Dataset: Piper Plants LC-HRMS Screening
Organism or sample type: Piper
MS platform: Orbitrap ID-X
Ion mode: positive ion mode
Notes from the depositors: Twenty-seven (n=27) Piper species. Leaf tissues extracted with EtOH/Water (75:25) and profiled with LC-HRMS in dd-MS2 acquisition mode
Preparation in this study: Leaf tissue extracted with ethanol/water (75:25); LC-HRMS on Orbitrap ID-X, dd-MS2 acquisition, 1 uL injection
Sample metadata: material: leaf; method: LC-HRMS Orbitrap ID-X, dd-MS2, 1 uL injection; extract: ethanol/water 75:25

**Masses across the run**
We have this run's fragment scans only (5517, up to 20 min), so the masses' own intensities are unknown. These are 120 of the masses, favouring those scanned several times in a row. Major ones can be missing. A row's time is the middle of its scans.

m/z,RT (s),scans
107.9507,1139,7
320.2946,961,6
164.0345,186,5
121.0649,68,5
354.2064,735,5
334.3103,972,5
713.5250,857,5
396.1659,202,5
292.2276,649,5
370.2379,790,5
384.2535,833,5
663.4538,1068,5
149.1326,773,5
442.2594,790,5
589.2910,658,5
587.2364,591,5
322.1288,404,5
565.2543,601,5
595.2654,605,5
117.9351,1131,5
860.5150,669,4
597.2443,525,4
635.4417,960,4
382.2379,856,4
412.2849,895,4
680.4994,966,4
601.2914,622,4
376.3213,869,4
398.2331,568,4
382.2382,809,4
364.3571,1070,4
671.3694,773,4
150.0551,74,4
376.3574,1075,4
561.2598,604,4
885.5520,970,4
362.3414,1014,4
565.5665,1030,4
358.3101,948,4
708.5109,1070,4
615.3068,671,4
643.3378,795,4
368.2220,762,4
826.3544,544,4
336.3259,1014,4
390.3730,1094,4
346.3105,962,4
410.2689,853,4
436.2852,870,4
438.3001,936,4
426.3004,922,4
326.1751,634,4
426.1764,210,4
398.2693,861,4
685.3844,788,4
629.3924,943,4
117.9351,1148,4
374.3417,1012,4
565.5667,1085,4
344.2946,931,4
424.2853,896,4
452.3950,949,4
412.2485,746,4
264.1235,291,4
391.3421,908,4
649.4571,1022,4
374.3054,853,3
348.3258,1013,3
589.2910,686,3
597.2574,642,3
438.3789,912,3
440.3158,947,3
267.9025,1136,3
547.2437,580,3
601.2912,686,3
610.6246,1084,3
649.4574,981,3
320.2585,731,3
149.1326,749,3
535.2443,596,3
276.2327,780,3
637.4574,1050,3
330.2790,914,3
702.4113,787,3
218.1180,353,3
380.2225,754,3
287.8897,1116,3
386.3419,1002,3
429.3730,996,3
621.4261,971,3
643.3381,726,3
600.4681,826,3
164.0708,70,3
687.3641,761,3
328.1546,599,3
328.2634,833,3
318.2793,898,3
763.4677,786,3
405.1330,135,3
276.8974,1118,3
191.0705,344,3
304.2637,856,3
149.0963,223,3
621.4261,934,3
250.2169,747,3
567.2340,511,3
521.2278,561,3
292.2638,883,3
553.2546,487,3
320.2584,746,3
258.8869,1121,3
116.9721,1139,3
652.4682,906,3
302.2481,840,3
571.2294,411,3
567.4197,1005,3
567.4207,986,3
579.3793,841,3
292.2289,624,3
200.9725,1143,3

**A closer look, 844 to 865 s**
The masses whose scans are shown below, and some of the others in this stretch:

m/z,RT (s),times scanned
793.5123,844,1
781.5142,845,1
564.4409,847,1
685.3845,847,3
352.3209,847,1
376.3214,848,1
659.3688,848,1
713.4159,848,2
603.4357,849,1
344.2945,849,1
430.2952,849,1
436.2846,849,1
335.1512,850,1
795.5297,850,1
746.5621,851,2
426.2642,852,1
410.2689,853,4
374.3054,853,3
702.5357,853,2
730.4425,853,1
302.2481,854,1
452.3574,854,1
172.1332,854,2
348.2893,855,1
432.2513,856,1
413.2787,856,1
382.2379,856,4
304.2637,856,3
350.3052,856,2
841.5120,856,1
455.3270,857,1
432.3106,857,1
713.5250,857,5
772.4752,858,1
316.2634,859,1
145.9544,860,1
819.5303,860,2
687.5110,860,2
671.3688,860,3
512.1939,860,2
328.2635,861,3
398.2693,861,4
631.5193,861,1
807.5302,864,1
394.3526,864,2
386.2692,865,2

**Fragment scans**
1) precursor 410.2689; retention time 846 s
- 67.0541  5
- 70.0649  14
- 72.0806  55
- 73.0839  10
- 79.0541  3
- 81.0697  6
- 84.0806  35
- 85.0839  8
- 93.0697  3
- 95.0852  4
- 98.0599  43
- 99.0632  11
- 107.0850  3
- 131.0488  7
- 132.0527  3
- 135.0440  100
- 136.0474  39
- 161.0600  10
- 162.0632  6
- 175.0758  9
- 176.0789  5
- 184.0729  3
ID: Likely formula C26H35NO3 ([M+H]+, ion C26H36NO3+). Class: Benzodioxoles.
Peaks:
  175.0758 C11H11O2+
  161.0600 C10H9O2+
  135.0440 C8H7O2+
  131.0488 C9H7O+
  98.0599 C5H8NO+
  95.0852 C7H11+
  84.0806 C5H10N+
  81.0697 C6H9+
  72.0806 C4H10N+
  70.0649 C4H8N+
  67.0541 C5H7+
Possible structures for C26H35NO3 [M+H]+ (probability):
  O=C(C=CC=CCCCCCCCCC=Cc1ccc2c(c1)OCO2)N1CCCC1 (in silico), p=0.21
  none of these, p=0.79

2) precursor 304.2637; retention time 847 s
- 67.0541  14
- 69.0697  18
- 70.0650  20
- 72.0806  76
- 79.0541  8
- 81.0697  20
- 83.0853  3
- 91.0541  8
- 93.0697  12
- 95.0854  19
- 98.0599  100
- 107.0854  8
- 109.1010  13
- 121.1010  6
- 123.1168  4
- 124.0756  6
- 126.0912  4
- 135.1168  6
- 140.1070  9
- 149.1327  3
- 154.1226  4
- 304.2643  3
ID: Composition C20H34NO+; not identified further. Class: Pyrrolidines.
Peaks:
  304.2643 C20H34NO+ precursor
  140.1070 C8H14NO+
  135.1168 C10H15+
  124.0756 C7H10NO+
  121.1010 C9H13+
  109.1010 C8H13+
  107.0854 C8H11+
  98.0599 C5H8NO+
  95.0854 C7H11+
  93.0697 C7H9+
  91.0541 C7H7+
  81.0697 C6H9+
  79.0541 C6H7+
  72.0806 C4H10N+
  70.0650 C4H8N+
  69.0697 C5H9+
  67.0541 C5H7+

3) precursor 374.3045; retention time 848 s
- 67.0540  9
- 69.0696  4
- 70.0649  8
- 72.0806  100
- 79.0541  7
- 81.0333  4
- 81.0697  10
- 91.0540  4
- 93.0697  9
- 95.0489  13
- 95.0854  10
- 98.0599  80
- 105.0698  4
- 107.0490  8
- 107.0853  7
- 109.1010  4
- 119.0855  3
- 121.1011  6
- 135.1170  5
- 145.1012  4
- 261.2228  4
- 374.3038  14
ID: Composition C24H40NO2+; not identified further.
Peaks:
  374.3038 C24H40NO2+ precursor
  145.1012 C11H13+
  135.1170 C10H15+
  121.1011 C9H13+
  109.1010 C8H13+
  107.0853 C8H11+
  107.0490 C7H7O+
  105.0698 C8H9+
  98.0599 C5H8NO+
  95.0854 C7H11+
  95.0489 C6H7O+
  93.0697 C7H9+
  91.0540 C7H7+
  81.0697 C6H9+
  79.0541 C6H7+
  72.0806 C4H10N+
  70.0649 C4H8N+
  69.0696 C5H9+
  67.0540 C5H7+

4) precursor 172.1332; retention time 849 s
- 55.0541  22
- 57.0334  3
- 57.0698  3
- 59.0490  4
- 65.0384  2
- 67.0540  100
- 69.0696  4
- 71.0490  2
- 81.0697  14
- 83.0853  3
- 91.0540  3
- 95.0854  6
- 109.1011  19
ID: Composition C9H18NO2+; not identified further.
Peaks:
  109.1011 C8H13+ (loss of CH5NO2)
  95.0854 C7H11+ (loss of C2H7NO2)
  81.0697 C6H9+ (loss of C3H9NO2)
  69.0696 C5H9+
  67.0540 C5H7+
  55.0541 C4H7+

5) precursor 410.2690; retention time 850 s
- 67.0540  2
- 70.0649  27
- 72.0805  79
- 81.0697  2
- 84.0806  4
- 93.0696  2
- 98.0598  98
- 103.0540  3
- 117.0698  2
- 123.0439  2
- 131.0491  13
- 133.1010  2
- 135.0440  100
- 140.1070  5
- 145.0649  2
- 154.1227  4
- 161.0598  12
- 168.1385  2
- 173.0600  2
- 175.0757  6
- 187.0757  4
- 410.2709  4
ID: Composition C26H36NO3+; not identified further. Class: Benzodioxoles.
Peaks:
  410.2709 C26H36NO3+ precursor
  187.0757 C12H11O2+
  175.0757 C11H11O2+
  161.0598 C10H9O2+
  140.1070 C8H14NO+
  135.0440 C8H7O2+
  131.0491 C9H7O+
  98.0598 C5H8NO+
  84.0806 C5H10N+
  72.0805 C4H10N+
  70.0649 C4H8N+

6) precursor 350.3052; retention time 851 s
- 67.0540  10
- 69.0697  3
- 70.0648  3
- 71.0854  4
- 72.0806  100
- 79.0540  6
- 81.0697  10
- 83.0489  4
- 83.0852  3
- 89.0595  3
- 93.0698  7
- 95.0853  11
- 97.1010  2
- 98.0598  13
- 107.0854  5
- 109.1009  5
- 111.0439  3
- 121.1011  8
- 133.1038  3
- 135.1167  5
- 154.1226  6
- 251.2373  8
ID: Likely formula C22H39NO2 ([M+H]+, ion C22H40NO2+).
Peaks:
  251.2373 C17H31O+ (loss of C5H9NO)
  154.1226 C9H16NO+
  135.1167 C10H15+
  121.1011 C9H13+
  109.1009 C8H13+
  107.0854 C8H11+
  98.0598 C5H8NO+
  95.0853 C7H11+
  93.0698 C7H9+
  81.0697 C6H9+
  79.0540 C6H7+
  72.0806 C4H10N+
  67.0540 C5H7+

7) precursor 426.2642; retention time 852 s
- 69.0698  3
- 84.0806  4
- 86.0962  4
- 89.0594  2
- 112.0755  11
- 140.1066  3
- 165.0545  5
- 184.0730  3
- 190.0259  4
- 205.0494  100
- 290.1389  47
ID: Likely formula C26H35NO4 ([M+H]+, ion C26H36NO4+).
Peaks:
  290.1389 C16H20NO4+
  205.0494 C11H9O4+
  165.0545 C9H9O3+
  112.0755 C6H10NO+

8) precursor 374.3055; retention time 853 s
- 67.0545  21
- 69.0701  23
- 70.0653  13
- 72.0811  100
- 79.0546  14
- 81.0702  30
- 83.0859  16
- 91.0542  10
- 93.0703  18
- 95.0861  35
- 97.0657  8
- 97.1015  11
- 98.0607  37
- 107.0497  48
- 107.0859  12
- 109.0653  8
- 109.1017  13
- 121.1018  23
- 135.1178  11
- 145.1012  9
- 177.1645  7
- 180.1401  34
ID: Composition C24H40NO2+; not identified further.
Peaks:
  177.1645 C13H21+
  145.1012 C11H13+
  121.1018 C9H13+
  109.1017 C8H13+
  109.0653 C7H9O+
  107.0859 C8H11+
  107.0497 C7H7O+
  98.0607 C5H8NO+
  97.1015 C7H13+
  97.0657 C6H9O+
  95.0861 C7H11+
  93.0703 C7H9+
  91.0542 C7H7+
  83.0859 C6H11+
  81.0702 C6H9+
  79.0546 C6H7+
  72.0811 C4H10N+
  70.0653 C4H8N+
  69.0701 C5H9+
  67.0545 C5H7+

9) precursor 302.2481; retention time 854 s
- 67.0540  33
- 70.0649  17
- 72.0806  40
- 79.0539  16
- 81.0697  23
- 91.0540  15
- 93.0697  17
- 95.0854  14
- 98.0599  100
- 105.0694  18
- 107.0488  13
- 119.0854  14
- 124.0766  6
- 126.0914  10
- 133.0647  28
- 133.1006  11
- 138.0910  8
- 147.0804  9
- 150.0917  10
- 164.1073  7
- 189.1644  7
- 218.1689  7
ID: Composition C20H32NO+; not identified further. Class: Pyrrolidines.
Peaks:
  189.1644 C14H21+
  164.1073 C10H14NO+
  150.0917 C9H12NO+
  147.0804 C10H11O+
  138.0910 C8H12NO+
  133.1006 C10H13+
  133.0647 C9H9O+
  126.0914 C7H12NO+
  124.0766 C7H10NO+
  119.0854 C9H11+
  107.0488 C7H7O+
  105.0694 C8H9+
  98.0599 C5H8NO+
  95.0854 C7H11+
  93.0697 C7H9+
  91.0540 C7H7+
  81.0697 C6H9+
  79.0539 C6H7+
  72.0806 C4H10N+
  70.0649 C4H8N+
  67.0540 C5H7+

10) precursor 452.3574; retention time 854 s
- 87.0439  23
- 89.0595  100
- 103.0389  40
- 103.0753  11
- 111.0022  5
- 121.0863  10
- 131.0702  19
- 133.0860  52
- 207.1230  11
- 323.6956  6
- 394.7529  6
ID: Likely formula C23H46O7 ([M+NH4]+, ion C23H50NO7+). Class: Carboxylic acids and derivatives.
Peaks:
  207.1230 C9H19O5+
  133.0860 C6H13O3+
  131.0702 C6H11O3+
  121.0863 C5H13O3+
  103.0753 C5H11O2+
  103.0389 C4H7O3+
  89.0595 C4H9O2+
  87.0439 C4H7O2+

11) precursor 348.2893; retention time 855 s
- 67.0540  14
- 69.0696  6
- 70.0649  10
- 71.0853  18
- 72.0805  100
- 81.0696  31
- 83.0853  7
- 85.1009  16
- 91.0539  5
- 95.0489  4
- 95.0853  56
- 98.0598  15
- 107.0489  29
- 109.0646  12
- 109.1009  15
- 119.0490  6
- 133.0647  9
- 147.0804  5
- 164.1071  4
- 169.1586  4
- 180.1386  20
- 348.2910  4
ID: Composition C22H38NO2+; not identified further.
Peaks:
  348.2910 C22H38NO2+ precursor
  180.1386 C11H18NO+
  169.1586 C11H21O+
  147.0804 C10H11O+
  133.0647 C9H9O+
  119.0490 C8H7O+
  109.1009 C8H13+
  109.0646 C7H9O+
  107.0489 C7H7O+
  98.0598 C5H8NO+
  95.0853 C7H11+
  95.0489 C6H7O+
  91.0539 C7H7+
  85.1009 C6H13+
  83.0853 C6H11+
  81.0696 C6H9+
  72.0805 C4H10N+
  71.0853 C5H11+
  70.0649 C4H8N+
  69.0696 C5H9+
  67.0540 C5H7+

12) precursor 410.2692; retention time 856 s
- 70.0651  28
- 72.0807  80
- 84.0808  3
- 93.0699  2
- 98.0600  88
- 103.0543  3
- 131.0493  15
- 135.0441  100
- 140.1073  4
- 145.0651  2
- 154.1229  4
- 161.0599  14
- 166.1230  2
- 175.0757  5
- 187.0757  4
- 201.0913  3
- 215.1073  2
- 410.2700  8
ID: Composition C26H36NO3+; not identified further. Class: Benzodioxoles.
Peaks:
  410.2700 C26H36NO3+ precursor
  175.0757 C11H11O2+
  161.0599 C10H9O2+
  140.1073 C8H14NO+
  135.0441 C8H7O2+
  131.0493 C9H7O+
  98.0600 C5H8NO+
  72.0807 C4H10N+
  70.0651 C4H8N+

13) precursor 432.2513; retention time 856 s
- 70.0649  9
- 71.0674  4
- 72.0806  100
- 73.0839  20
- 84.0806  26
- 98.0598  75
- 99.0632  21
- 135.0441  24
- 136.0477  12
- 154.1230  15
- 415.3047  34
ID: Comes out with scan 1, and the two masses fit one molecule, C26H35NO3, as [M+H]+ there and [M+Na]+ here. That would make the ion C26H35NNaO3+.
Peaks:
  154.1230 C9H16NO+
  135.0441 C8H7O2+
  98.0598 C5H8NO+
  84.0806 C5H10N+
  72.0806 C4H10N+
  70.0649 C4H8N+

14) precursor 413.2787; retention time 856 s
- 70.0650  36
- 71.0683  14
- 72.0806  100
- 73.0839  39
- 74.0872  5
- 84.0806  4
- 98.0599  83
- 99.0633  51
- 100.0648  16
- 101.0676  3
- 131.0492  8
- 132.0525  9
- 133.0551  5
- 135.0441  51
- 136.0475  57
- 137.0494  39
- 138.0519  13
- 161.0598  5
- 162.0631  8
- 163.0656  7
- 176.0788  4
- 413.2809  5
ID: Small ions: 98.0599 C5H8NO+, 72.0806 C4H10N+, 70.0650 C4H8N+. Possible markers: 70.0650 (proline immonium). Formula: undetermined. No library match.

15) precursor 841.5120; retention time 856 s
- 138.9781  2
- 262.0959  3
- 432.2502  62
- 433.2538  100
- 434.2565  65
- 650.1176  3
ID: Elutes with scan 1, and the two masses fit one molecule, C26H35NO3, as [M+H]+ there and [2M+Na]+ here. The ion is then C52H70N2NaO6+.
Peaks:
  433.2538 C32H33O+
  432.2502 C26H35NNaO3+

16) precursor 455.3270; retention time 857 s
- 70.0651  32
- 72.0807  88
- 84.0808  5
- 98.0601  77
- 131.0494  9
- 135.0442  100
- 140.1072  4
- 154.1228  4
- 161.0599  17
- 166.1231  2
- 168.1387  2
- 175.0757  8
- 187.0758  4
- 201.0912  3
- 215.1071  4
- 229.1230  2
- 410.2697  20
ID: Ion formula probably C28H43N2O3+.
Peaks:
  410.2697 C26H36NO3+ (loss of C2H7N)
  175.0757 C11H11O2+
  161.0599 C10H9O2+
  154.1228 C9H16NO+
  140.1072 C8H14NO+
  135.0442 C8H7O2+
  131.0494 C9H7O+
  98.0601 C5H8NO+
  84.0808 C5H10N+
  72.0807 C4H10N+
  70.0651 C4H8N+

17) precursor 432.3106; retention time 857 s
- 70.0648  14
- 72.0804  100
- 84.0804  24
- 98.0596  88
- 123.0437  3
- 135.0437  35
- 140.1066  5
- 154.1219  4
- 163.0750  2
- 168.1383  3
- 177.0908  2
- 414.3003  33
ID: Composition C26H42NO4+; not identified further. Class: Benzodioxoles.
Peaks:
  414.3003 C26H40NO3+ (loss of H2O)
  154.1219 C9H16NO+
  140.1066 C8H14NO+
  135.0437 C8H7O2+
  98.0596 C5H8NO+
  84.0804 C5H10N+
  72.0804 C4H10N+
  70.0648 C4H8N+

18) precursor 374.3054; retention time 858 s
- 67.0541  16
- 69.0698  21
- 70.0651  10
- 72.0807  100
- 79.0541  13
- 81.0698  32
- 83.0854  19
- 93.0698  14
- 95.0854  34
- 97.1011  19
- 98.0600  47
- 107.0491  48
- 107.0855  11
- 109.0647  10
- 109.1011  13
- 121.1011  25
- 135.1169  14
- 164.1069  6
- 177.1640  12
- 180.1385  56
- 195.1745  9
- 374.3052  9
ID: Composition C24H40NO2+; not identified further.
Peaks:
  374.3052 C24H40NO2+ precursor
  195.1745 C13H23O+
  180.1385 C11H18NO+
  177.1640 C13H21+
  164.1069 C10H14NO+
  135.1169 C10H15+
  121.1011 C9H13+
  109.1011 C8H13+
  109.0647 C7H9O+
  107.0855 C8H11+
  107.0491 C7H7O+
  98.0600 C5H8NO+
  97.1011 C7H13+
  95.0854 C7H11+
  93.0698 C7H9+
  83.0854 C6H11+
  81.0698 C6H9+
  79.0541 C6H7+
  72.0807 C4H10N+
  70.0651 C4H8N+
  69.0698 C5H9+
  67.0541 C5H7+

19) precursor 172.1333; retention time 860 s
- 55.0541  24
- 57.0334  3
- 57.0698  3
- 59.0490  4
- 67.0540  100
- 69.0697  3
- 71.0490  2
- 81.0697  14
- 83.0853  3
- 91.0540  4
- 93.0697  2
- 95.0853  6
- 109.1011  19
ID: Composition C9H18NO2+; not identified further.
Peaks:
  109.1011 C8H13+ (loss of CH5NO2)
  95.0853 C7H11+ (loss of C2H7NO2)
  91.0540 C7H7+
  81.0697 C6H9+ (loss of C3H9NO2)
  67.0540 C5H7+
  59.0490 C3H7O+
  55.0541 C4H7+

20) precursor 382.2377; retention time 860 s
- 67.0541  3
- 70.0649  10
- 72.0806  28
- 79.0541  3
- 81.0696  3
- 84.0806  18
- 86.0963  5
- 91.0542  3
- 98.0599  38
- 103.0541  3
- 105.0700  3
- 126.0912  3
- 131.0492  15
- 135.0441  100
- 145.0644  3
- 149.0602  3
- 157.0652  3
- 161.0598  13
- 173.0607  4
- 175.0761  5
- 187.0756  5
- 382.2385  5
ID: Composition C24H32NO3+; not identified further. Class: Benzodioxoles.
Peaks:
  382.2385 C24H32NO3+ precursor
  187.0756 C12H11O2+
  175.0761 C11H11O2+
  161.0598 C10H9O2+
  135.0441 C8H7O2+
  131.0492 C9H7O+
  98.0599 C5H8NO+
  86.0963 C5H12N+
  84.0806 C5H10N+
  72.0806 C4H10N+
  70.0649 C4H8N+

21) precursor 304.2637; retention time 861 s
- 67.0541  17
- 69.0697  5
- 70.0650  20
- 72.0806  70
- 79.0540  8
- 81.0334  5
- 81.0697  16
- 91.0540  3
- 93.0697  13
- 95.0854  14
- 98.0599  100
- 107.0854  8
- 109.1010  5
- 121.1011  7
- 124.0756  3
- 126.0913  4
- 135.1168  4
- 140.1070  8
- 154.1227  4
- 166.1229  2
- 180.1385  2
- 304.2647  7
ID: Composition C20H34NO+; not identified further. Class: Pyrrolidines.
Peaks:
  304.2647 C20H34NO+ precursor
  154.1227 C9H16NO+
  140.1070 C8H14NO+
  121.1011 C9H13+
  109.1010 C8H13+
  107.0854 C8H11+
  98.0599 C5H8NO+
  95.0854 C7H11+
  93.0697 C7H9+
  81.0697 C6H9+
  81.0334 C5H5O+
  79.0540 C6H7+
  72.0806 C4H10N+
  70.0650 C4H8N+
  69.0697 C5H9+
  67.0541 C5H7+

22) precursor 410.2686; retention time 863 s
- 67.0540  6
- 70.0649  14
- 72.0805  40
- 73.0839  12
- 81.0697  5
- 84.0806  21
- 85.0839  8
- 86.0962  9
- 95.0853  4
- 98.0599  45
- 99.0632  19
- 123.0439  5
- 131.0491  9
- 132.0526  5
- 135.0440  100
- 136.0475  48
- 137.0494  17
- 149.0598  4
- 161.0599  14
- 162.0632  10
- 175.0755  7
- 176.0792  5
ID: Likely formula C26H35NO3 ([M+H]+, ion C26H36NO3+). Class: Benzodioxoles.
Peaks:
  175.0755 C11H11O2+
  161.0599 C10H9O2+
  135.0440 C8H7O2+
  131.0491 C9H7O+
  123.0439 C7H7O2+
  98.0599 C5H8NO+
  95.0853 C7H11+
  86.0962 C5H12N+
  84.0806 C5H10N+
  81.0697 C6H9+
  72.0805 C4H10N+
  70.0649 C4H8N+
  67.0540 C5H7+
Possible structures for C26H35NO3 [M+H]+ (probability):
  O=C(C=CC=CCCCCCCCCC=Cc1ccc2c(c1)OCO2)N1CCCC1 (in silico), p=0.21
  none of these, p=0.79

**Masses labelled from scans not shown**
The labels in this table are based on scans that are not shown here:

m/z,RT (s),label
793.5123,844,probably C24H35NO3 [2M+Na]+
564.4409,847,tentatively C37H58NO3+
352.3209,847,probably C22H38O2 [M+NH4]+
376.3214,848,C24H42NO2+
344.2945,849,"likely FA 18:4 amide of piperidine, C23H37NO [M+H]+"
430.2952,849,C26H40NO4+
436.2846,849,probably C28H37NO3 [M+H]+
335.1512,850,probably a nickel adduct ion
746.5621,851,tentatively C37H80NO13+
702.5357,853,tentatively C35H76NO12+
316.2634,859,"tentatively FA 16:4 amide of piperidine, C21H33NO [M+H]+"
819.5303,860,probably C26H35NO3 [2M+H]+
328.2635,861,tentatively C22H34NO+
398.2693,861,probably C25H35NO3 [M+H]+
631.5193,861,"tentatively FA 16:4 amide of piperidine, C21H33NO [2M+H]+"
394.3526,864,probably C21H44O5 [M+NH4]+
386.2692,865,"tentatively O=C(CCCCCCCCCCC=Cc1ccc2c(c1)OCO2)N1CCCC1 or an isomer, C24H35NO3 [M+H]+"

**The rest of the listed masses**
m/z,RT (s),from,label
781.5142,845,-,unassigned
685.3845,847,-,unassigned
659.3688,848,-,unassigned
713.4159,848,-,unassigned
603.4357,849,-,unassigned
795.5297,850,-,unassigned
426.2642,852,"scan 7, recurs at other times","probably C26H35NO4 [M+H]+ (perhaps background, or a peak's tail)"
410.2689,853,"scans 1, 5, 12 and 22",probably C26H35NO3 [M+H]+
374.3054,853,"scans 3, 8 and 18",C24H40NO2+
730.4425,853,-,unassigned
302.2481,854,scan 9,C20H32NO+
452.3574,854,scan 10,probably C23H46O7 [M+NH4]+
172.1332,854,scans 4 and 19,C9H18NO2+
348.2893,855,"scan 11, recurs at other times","C22H38NO2+ (perhaps background, or a peak's tail)"
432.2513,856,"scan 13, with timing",probably [M+Na]+ of the molecule that gives 410.2689 (C26H35NO3)
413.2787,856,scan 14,unassigned
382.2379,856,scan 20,C24H32NO3+
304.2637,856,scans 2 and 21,C20H34NO+
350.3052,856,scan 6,probably C22H39NO2 [M+H]+
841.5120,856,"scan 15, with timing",probably [2M+Na]+ of the molecule that gives 410.2689 (C26H35NO3)
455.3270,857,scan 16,tentatively C28H43N2O3+
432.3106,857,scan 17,C26H42NO4+
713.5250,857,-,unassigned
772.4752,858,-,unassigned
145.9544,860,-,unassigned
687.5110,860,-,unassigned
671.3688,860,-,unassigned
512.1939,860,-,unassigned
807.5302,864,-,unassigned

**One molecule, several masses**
- At 853 s, 3 masses probably come from one molecule, C26H35NO3: 410.2689 [M+H]+, 432.2513 [M+Na]+ and 841.5120 [2M+Na]+.